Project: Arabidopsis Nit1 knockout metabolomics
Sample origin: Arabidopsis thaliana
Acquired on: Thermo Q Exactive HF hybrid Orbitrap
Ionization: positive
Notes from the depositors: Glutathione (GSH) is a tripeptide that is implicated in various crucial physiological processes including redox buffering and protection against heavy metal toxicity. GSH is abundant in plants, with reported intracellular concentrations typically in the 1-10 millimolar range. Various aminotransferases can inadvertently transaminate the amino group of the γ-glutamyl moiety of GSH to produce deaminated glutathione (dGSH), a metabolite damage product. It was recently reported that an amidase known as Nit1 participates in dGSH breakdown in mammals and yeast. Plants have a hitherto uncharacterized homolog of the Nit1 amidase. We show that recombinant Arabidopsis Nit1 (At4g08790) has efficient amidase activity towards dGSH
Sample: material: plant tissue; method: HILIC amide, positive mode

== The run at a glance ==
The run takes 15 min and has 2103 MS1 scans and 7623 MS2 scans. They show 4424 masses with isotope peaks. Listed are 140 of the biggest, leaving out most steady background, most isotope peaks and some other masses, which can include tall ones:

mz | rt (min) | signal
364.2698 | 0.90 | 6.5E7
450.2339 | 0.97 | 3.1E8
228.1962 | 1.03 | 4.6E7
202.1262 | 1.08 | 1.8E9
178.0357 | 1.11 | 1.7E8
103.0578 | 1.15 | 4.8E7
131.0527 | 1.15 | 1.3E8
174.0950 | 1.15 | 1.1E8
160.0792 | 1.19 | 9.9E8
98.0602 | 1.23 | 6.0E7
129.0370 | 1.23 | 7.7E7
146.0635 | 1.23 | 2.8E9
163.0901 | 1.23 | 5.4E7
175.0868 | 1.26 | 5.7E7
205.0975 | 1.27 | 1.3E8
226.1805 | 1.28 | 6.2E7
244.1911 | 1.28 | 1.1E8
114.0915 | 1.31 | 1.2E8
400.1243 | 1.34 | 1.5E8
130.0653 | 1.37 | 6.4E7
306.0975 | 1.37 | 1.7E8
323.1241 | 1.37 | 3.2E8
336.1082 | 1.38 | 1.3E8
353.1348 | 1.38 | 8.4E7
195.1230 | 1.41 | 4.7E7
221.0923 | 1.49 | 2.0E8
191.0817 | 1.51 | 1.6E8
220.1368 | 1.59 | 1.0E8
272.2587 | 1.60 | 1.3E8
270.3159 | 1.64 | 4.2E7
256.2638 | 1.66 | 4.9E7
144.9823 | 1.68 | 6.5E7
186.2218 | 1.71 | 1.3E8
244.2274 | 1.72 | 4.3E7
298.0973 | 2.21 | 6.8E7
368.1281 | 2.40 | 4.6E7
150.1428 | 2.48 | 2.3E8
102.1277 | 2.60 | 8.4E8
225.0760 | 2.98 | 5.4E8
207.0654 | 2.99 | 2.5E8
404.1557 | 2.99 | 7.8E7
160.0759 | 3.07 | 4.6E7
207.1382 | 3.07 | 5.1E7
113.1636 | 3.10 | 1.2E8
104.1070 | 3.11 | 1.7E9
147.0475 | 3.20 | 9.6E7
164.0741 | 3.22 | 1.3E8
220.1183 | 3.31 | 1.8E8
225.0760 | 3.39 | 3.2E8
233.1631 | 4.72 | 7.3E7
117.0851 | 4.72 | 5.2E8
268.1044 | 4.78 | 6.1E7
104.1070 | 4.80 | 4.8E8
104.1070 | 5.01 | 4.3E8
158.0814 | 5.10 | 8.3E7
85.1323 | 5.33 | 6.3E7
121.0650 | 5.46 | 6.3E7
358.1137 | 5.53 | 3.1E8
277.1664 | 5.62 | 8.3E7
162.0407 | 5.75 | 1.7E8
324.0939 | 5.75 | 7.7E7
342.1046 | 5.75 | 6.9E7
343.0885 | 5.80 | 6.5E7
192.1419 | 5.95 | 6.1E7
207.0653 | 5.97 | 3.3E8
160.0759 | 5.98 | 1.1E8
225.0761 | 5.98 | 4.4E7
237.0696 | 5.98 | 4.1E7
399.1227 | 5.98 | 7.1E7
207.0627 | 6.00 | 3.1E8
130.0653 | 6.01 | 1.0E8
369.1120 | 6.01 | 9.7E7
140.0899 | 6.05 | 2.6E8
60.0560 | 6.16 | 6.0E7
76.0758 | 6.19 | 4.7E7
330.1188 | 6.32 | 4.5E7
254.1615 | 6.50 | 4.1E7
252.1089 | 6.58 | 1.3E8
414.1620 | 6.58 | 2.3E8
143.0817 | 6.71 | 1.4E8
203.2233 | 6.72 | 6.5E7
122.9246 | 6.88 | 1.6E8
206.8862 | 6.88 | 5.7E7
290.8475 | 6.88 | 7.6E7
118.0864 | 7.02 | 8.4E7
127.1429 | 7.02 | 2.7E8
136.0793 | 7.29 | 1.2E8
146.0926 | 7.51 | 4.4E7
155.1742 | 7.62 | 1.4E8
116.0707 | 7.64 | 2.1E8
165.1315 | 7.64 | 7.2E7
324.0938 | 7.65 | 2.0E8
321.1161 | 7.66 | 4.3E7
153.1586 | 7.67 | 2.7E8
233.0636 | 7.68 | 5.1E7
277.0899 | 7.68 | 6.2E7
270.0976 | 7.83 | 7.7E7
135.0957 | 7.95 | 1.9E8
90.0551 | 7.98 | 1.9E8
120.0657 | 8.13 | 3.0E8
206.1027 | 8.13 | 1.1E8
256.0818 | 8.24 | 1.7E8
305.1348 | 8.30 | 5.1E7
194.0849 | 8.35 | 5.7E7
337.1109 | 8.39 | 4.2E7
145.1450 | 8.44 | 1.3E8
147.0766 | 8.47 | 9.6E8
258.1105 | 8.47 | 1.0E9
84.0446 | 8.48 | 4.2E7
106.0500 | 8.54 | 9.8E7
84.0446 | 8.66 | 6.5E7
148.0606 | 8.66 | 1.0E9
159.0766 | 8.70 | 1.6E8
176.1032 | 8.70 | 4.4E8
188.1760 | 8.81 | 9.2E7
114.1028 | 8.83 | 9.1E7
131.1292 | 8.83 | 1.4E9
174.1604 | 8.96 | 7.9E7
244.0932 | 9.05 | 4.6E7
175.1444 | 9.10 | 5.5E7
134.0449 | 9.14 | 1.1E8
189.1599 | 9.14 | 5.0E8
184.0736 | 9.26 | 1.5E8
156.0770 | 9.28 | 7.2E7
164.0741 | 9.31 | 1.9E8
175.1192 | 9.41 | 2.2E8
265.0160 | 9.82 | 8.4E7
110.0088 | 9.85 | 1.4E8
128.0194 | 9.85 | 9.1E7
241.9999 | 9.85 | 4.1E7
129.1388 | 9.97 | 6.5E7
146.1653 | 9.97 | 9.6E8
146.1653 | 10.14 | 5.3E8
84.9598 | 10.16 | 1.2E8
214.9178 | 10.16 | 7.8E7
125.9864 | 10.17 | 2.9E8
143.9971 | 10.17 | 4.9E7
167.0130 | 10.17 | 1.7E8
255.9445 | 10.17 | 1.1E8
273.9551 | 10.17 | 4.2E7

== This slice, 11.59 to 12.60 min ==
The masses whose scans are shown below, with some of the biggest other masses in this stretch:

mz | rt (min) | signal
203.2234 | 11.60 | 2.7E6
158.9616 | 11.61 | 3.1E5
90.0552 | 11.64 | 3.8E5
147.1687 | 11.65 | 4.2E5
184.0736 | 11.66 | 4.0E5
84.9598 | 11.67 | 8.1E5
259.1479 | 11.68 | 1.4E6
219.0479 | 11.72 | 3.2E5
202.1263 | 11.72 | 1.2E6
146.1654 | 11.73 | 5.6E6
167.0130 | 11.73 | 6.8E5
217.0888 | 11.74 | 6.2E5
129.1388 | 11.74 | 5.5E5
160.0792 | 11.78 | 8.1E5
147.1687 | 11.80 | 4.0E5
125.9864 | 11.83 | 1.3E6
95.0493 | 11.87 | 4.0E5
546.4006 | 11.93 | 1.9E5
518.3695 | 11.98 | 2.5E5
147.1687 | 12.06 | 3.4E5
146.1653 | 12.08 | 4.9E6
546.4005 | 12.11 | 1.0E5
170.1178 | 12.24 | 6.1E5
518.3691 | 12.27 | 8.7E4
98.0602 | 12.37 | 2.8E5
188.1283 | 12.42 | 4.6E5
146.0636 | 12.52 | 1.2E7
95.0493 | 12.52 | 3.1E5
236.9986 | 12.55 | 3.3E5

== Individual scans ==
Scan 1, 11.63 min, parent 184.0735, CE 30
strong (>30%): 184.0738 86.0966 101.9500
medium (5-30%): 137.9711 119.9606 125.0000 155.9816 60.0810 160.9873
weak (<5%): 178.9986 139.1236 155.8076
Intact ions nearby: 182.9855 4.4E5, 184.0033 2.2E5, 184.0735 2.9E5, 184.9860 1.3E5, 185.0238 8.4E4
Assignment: C5H15NO4P, seen as [M]+; assigned to Phosphocholine, C[N+](C)(C)CCOP(=O)([O-])O.

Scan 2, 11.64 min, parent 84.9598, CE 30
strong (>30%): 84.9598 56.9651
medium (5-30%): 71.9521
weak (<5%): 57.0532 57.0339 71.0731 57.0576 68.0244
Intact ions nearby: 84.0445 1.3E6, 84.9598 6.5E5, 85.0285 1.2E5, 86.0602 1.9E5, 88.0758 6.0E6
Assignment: Likely inorganic or metal-containing ion.

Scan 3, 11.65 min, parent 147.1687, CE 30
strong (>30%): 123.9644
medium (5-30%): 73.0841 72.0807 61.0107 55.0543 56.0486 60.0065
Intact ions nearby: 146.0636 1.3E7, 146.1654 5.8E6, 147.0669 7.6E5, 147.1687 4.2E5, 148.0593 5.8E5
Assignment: The ion is C7H20N3+. What was isolated is the M+1 isotope of that ion. The spectrum may be mixed.

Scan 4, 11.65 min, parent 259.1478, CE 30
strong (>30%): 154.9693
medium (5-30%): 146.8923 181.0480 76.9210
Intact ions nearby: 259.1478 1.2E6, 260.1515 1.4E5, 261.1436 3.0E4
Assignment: Likely inorganic or metal-containing ion. A better scan would help confirm this.

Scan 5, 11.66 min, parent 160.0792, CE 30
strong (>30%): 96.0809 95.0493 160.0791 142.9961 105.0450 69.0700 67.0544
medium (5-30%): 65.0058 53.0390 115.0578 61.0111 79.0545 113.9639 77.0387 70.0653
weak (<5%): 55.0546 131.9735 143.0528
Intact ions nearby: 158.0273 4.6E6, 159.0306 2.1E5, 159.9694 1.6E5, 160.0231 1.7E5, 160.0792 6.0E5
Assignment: Tentatively 6-methylsulfinylhexanenitrile, C[S+]([O-])CCCCCC#N (C7H13NOS, [M+H]+).
Assigned peaks:
  53.0390 = C4H5+
  61.0111 = C2H5S+
  65.0058 = CH5OS+
  67.0544 = C5H7+
  69.0700 = C5H9+
  70.0653 = C4H8N+
  77.0387 = C6H5+
  79.0545 = C6H7+
  95.0493 = C6H7O+
  96.0809 = C6H10N+
  115.0578 = C6H11S+
  160.0791 = C7H14NOS+ (precursor)
Structure candidates for C7H13NOS [M+H]+, most likely first:
  6-methylsulfinylhexanenitrile, C[S+]([O-])CCCCCC#N (52%)
  6-(methylthio)hexanenitrile oxide, CSCCCCCC#[N+][O-] (7%)
  none of these (41%)

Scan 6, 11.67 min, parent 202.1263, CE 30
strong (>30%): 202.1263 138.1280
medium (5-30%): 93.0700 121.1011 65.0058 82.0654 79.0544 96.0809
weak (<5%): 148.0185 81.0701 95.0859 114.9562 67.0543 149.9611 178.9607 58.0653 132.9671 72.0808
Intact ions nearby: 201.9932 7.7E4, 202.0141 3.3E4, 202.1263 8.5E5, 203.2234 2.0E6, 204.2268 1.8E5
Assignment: [M+H]+ of C10H19NOS, probably 9-methanesulfinylnonanenitrile, C[S+]([O-])CCCCCCCCC#N. Class: Sulfoxides.
Assigned peaks:
  58.0653 = C3H8N+
  65.0058 = CH5OS+
  67.0543 = C5H7+
  72.0808 = C4H10N+
  79.0544 = C6H7+
  81.0701 = C6H9+
  82.0654 = C5H8N+ (*CCCCC#N)
  93.0700 = C7H9+
  95.0859 = C7H11+
  96.0809 = C6H10N+ (*CCCCCC#N)
  121.1011 = C9H13+
  138.1280 = C9H16N+ (*CCCCCCCCC#N)
  202.1263 = C10H20NOS+ (precursor)
Structure candidates for C10H19NOS [M+H]+, most likely first:
  9-methanesulfinylnonanenitrile, C[S+]([O-])CCCCCCCCC#N (78%)
  none of these (22%)

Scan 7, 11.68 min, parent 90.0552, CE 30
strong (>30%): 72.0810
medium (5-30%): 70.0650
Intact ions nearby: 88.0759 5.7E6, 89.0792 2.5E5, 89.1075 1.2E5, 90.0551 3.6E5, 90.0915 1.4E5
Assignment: The ion is C3H8NO2+. Some main peaks are unassigned, so the spectrum may be mixed.

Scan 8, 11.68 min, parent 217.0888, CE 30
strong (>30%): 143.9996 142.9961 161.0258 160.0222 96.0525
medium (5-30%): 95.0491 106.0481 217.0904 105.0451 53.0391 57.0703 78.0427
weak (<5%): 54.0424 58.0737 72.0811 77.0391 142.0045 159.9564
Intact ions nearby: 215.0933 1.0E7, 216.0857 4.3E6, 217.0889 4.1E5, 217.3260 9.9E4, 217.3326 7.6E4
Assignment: Reads as magnesium adduct ion (MgC4H16N3O4Na+).

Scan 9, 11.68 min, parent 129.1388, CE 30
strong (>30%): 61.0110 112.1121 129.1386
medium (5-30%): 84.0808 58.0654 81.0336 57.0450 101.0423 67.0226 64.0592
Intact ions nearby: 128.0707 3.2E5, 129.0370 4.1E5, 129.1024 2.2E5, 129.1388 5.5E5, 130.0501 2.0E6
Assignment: The ion is C7H17N2+. Possibly formed in the source. The spectrum may be mixed.
Assigned peaks:
  57.0450 = C2H5N2+
  58.0654 = C3H8N+
  84.0808 = C5H10N+
  112.1121 = C7H14N+
  129.1386 = C7H17N2+ (precursor)

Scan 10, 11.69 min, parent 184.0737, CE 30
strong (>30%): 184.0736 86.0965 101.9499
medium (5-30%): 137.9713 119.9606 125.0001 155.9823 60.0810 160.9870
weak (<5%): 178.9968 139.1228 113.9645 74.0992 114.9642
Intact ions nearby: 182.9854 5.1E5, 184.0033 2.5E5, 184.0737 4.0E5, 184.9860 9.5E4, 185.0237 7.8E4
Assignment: C5H15NO4P, seen as [M]+; assigned to Phosphocholine, C[N+](C)(C)CCOP(=O)([O-])O.

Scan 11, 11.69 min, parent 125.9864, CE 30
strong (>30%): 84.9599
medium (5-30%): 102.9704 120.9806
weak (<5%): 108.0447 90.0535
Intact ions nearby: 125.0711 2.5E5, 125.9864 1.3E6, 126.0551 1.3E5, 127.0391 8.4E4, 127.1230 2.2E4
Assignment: Reads as calcium adduct ion (CaC3H4NO2+).

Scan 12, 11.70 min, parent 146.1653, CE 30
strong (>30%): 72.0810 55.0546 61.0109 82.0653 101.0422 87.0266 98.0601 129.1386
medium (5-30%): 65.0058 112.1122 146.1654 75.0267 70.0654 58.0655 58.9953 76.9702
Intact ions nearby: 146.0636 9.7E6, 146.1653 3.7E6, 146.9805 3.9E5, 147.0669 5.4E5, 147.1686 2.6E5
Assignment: Tentatively spermidine, NCCCCNCCCN (C7H19N3, [M+H]+). The spectrum may be mixed.

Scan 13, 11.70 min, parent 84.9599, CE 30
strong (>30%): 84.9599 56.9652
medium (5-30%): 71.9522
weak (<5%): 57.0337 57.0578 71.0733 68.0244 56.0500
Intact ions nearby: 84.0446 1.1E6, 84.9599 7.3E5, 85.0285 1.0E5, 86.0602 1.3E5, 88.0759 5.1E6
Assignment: Likely inorganic or metal-containing ion. A better scan would help confirm this.

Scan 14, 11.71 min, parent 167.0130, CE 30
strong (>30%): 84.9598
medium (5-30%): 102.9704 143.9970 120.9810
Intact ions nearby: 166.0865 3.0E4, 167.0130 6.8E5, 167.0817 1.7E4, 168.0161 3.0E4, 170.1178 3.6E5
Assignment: Likely inorganic or metal-containing ion.

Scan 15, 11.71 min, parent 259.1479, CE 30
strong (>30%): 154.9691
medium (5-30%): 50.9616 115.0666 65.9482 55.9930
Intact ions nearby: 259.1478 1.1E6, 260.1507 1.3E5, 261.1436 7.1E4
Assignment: Likely inorganic or metal-containing ion. A better scan would help confirm this.

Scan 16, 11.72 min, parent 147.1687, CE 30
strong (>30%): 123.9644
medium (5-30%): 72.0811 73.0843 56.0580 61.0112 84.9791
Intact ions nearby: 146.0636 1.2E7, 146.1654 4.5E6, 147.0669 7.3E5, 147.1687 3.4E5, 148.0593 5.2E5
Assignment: The ion is C7H20N3+. What was isolated is the M+1 isotope of that ion. The spectrum may be mixed.

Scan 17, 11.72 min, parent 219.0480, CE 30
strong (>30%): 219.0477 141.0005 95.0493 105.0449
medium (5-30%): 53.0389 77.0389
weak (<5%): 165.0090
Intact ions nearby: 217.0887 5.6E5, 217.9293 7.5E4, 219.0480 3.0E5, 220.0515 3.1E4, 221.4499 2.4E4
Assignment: [M+H]+ of C12H10O2S, probably Diphenylsulfone, O=S(=O)(c1ccccc1)c1ccccc1. Class: Benzene and substituted derivatives.
Assigned peaks:
  53.0389 = C4H5+
  77.0389 = C6H5+ phenyl
  95.0493 = C6H7O+
  141.0005 = C6H5O2S+ (*S(=O)(=O)c1ccccc1)
  219.0477 = C12H11O2S+ (precursor)
Structure candidates for C12H10O2S [M+H]+, most likely first:
  Diphenylsulfone, O=S(=O)(c1ccccc1)c1ccccc1 (90%)
  none of these (10%)

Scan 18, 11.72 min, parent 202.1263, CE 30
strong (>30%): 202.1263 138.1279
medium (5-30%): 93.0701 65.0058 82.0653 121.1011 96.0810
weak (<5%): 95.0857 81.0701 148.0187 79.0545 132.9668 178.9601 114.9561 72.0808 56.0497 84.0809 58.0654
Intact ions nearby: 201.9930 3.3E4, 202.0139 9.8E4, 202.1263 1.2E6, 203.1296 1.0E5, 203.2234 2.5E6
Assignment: [M+H]+ of C10H19NOS, probably 9-methanesulfinylnonanenitrile, C[S+]([O-])CCCCCCCCC#N. Class: Sulfoxides.
Assigned peaks:
  65.0058 = CH5OS+
  72.0808 = C4H10N+
  79.0545 = C6H7+
  81.0701 = C6H9+
  82.0653 = C5H8N+ (*CCCCC#N)
  93.0701 = C7H9+
  95.0857 = C7H11+
  96.0810 = C6H10N+ (*CCCCCC#N)
  121.1011 = C9H13+
  138.1279 = C9H16N+ (*CCCCCCCCC#N)
  202.1263 = C10H20NOS+ (precursor)
Structure candidates for C10H19NOS [M+H]+, most likely first:
  9-methanesulfinylnonanenitrile, C[S+]([O-])CCCCCCCCC#N (78%)
  none of these (22%)

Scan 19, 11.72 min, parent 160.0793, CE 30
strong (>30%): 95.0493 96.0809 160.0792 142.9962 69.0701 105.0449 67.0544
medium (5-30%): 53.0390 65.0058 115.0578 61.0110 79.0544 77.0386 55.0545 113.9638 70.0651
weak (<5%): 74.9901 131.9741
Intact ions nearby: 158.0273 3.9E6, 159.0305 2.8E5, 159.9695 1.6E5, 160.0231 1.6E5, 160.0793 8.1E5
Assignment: Tentatively 6-methylsulfinylhexanenitrile, C[S+]([O-])CCCCCC#N (C7H13NOS, [M+H]+).
Assigned peaks:
  53.0390 = C4H5+
  55.0545 = C4H7+
  61.0110 = C2H5S+
  65.0058 = CH5OS+
  67.0544 = C5H7+
  69.0701 = C5H9+
  70.0651 = C4H8N+
  77.0386 = C6H5+
  79.0544 = C6H7+
  95.0493 = C6H7O+
  96.0809 = C6H10N+
  115.0578 = C6H11S+
  160.0792 = C7H14NOS+ (precursor)
Structure candidates for C7H13NOS [M+H]+, most likely first:
  6-methylsulfinylhexanenitrile, C[S+]([O-])CCCCCC#N (52%)
  6-(methylthio)hexanenitrile oxide, CSCCCCCC#[N+][O-] (7%)
  none of these (41%)

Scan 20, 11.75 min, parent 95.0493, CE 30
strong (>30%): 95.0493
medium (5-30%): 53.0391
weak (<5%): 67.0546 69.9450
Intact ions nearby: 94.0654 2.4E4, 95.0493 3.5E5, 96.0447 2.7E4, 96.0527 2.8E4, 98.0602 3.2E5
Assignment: The ion is C6H7O+. Possibly formed in the source.
Assigned peaks:
  53.0391 = C4H5+
  67.0546 = C5H7+
  95.0493 = C6H7O+ (precursor)

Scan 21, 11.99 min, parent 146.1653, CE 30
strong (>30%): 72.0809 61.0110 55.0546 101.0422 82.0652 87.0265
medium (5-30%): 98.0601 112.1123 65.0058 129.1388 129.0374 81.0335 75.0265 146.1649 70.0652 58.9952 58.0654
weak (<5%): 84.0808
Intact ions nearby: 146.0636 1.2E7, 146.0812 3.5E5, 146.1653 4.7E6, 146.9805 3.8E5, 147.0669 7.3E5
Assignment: Tentatively spermidine, NCCCCNCCCN (C7H19N3, [M+H]+). Some main peaks are unassigned, so the spectrum may be mixed. The spectrum may be mixed.

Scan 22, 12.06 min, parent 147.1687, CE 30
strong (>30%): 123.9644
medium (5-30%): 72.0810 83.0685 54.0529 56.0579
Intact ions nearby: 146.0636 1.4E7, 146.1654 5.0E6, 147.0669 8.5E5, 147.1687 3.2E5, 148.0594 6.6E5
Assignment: The ion is C7H20N3+. What was isolated is the M+1 isotope of that ion. The spectrum may be mixed.

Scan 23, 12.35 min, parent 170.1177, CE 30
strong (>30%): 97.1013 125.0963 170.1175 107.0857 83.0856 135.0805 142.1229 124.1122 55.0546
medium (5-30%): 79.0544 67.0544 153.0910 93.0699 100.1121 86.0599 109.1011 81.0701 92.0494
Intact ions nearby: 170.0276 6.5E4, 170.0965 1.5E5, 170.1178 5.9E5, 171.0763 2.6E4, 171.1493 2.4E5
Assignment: The ion is C9H16NO2+.
Assigned peaks:
  55.0546 = C4H7+
  67.0544 = C5H7+
  79.0544 = C6H7+
  81.0701 = C6H9+
  83.0856 = C6H11+
  86.0599 = C4H8NO+
  92.0494 = C6H6N+
  93.0699 = C7H9+
  97.1013 = C7H13+
  100.1121 = C6H14N+
  107.0857 = C8H11+
  109.1011 = C8H13+
  124.1122 = C8H14N+
  125.0963 = C8H13O+
  135.0805 = C9H11O+
  142.1229 = C8H16NO+
  153.0910 = C9H13O2+
  170.1175 = C9H16NO2+ (precursor)

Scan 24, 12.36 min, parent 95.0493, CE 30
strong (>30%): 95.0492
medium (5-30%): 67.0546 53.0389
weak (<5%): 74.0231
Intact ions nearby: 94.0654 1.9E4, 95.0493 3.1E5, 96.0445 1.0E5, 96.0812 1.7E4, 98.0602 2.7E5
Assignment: The ion is C6H7O+. Possibly formed in the source.
Assigned peaks:
  53.0389 = C4H5+
  67.0546 = C5H7+
  95.0492 = C6H7O+ (precursor)

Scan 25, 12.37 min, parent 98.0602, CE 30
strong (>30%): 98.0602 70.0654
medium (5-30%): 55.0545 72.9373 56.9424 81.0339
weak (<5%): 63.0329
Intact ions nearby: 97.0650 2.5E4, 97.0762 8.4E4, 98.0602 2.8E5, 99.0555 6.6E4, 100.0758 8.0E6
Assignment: The ion is C5H8NO+. Possibly formed in the source.
Assigned peaks:
  55.0545 = C4H7+
  70.0654 = C4H8N+
  81.0339 = C5H5O+
  98.0602 = C5H8NO+ (precursor)

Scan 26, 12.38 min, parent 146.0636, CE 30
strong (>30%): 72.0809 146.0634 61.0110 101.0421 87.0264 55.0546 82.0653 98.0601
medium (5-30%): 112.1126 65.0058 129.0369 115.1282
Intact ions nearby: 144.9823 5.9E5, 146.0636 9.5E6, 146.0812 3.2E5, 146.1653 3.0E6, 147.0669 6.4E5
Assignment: The ion is C6H12NOS+. Class: Sulfoxides.
Assigned peaks:
  55.0546 = C4H7+
  61.0110 = C2H5S+
  65.0058 = CH5OS+
  72.0809 = C4H10N+
  82.0653 = C5H8N+
  87.0264 = C4H7S+
  98.0601 = C5H8NO+
  101.0421 = C5H9S+
  129.0369 = C6H9OS+
  146.0634 = C6H12NOS+ (precursor)

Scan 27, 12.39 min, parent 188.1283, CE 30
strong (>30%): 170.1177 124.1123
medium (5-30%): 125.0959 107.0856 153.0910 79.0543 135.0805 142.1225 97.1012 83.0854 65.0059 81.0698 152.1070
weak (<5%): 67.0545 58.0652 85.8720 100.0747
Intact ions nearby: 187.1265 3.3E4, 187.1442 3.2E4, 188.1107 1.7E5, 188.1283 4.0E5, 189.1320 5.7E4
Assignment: Likely formula C9H17NO3 ([M+H]+, ion C9H18NO3+). Class: Fatty Acyls.
Assigned peaks:
  67.0545 = C5H7+
  79.0543 = C6H7+
  81.0698 = C6H9+
  83.0854 = C6H11+
  97.1012 = C7H13+
  107.0856 = C8H11+
  124.1123 = C8H14N+
  125.0959 = C8H13O+
  135.0805 = C9H11O+
  142.1225 = C8H16NO+
  152.1070 = C9H14NO+
  153.0910 = C9H13O2+
  170.1177 = C9H16NO2+
Structure candidates for C9H17NO3 [M+H]+, most likely first:
  9-amino-9-oxononanoic acid, NC(=O)CCCCCCCC(=O)O (32%)
  8-amino-7-oxononanoic acid, CC(N)C(=O)CCCCCC(=O)O (7%)
  8-amino-2-methyl-8-oxooctanoic acid, CC(CCCCCC(N)=O)C(=O)O (5%)
  none of these (56%)

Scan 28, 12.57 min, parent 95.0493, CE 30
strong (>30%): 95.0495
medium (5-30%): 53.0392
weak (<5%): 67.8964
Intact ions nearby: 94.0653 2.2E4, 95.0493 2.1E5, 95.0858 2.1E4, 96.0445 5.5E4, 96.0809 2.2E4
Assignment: The ion is C6H7O+.
Assigned peaks:
  53.0392 = C4H5+
  95.0495 = C6H7O+ (precursor)

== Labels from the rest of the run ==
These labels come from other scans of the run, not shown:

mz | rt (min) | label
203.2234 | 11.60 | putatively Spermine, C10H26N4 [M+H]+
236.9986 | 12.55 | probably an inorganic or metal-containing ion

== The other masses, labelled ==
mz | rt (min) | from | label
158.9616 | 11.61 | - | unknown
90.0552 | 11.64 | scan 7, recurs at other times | probably C3H8NO2+ (the spectrum may be mixed) (perhaps background, or a peak's tail)
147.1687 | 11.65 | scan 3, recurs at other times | perhaps an isotope peak of C7H20N3+ (perhaps background, or a peak's tail)
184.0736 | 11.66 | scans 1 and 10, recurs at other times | likely Phosphocholine, C5H15NO4P [M]+ (perhaps background, or a peak's tail)
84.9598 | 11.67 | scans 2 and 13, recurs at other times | probably an inorganic or metal-containing ion (perhaps background, or a peak's tail)
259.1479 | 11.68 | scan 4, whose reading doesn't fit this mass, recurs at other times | unknown (perhaps background, or a peak's tail)
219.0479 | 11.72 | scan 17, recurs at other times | likely Diphenylsulfone, C12H10O2S [M+H]+, usually a lab contaminant (perhaps background, or a peak's tail)
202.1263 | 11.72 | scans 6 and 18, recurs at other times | likely 9-methanesulfinylnonanenitrile, C10H19NOS [M+H]+ (perhaps background, or a peak's tail)
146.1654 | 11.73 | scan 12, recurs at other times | tentatively spermidine, C7H19N3 [M+H]+ (the spectrum may be mixed) (perhaps background, or a peak's tail)
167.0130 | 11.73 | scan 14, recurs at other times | probably an inorganic or metal-containing ion (perhaps background, or a peak's tail)
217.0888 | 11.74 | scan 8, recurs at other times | probably a magnesium adduct ion (perhaps background, or a peak's tail)
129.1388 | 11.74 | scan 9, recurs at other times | C7H17N2+ (the spectrum may be mixed) (perhaps background, or a peak's tail)
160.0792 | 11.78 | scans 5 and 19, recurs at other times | tentatively 6-methylsulfinylhexanenitrile, C7H13NOS [M+H]+ (perhaps background, or a peak's tail)
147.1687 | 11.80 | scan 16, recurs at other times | perhaps an isotope peak of C7H20N3+ (perhaps background, or a peak's tail)
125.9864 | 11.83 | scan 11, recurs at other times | probably a calcium adduct ion (perhaps background, or a peak's tail)
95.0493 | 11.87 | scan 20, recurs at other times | C6H7O+ (perhaps background, or a peak's tail)
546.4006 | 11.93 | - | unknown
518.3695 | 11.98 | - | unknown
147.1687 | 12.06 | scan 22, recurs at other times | perhaps an isotope peak of C7H20N3+ (perhaps background, or a peak's tail)
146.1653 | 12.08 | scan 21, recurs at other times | tentatively spermidine, C7H19N3 [M+H]+ (the spectrum may be mixed) (perhaps background, or a peak's tail)
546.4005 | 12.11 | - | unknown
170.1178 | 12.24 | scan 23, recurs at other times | C9H16NO2+ (perhaps background, or a peak's tail)
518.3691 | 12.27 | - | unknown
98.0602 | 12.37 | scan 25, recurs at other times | C5H8NO+ (perhaps background, or a peak's tail)
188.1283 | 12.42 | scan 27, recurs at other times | probably C9H17NO3 [M+H]+ (perhaps background, or a peak's tail)
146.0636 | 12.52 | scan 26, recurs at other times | C6H12NOS+ (perhaps background, or a peak's tail)
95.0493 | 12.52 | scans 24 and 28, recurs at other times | C6H7O+ (perhaps background, or a peak's tail)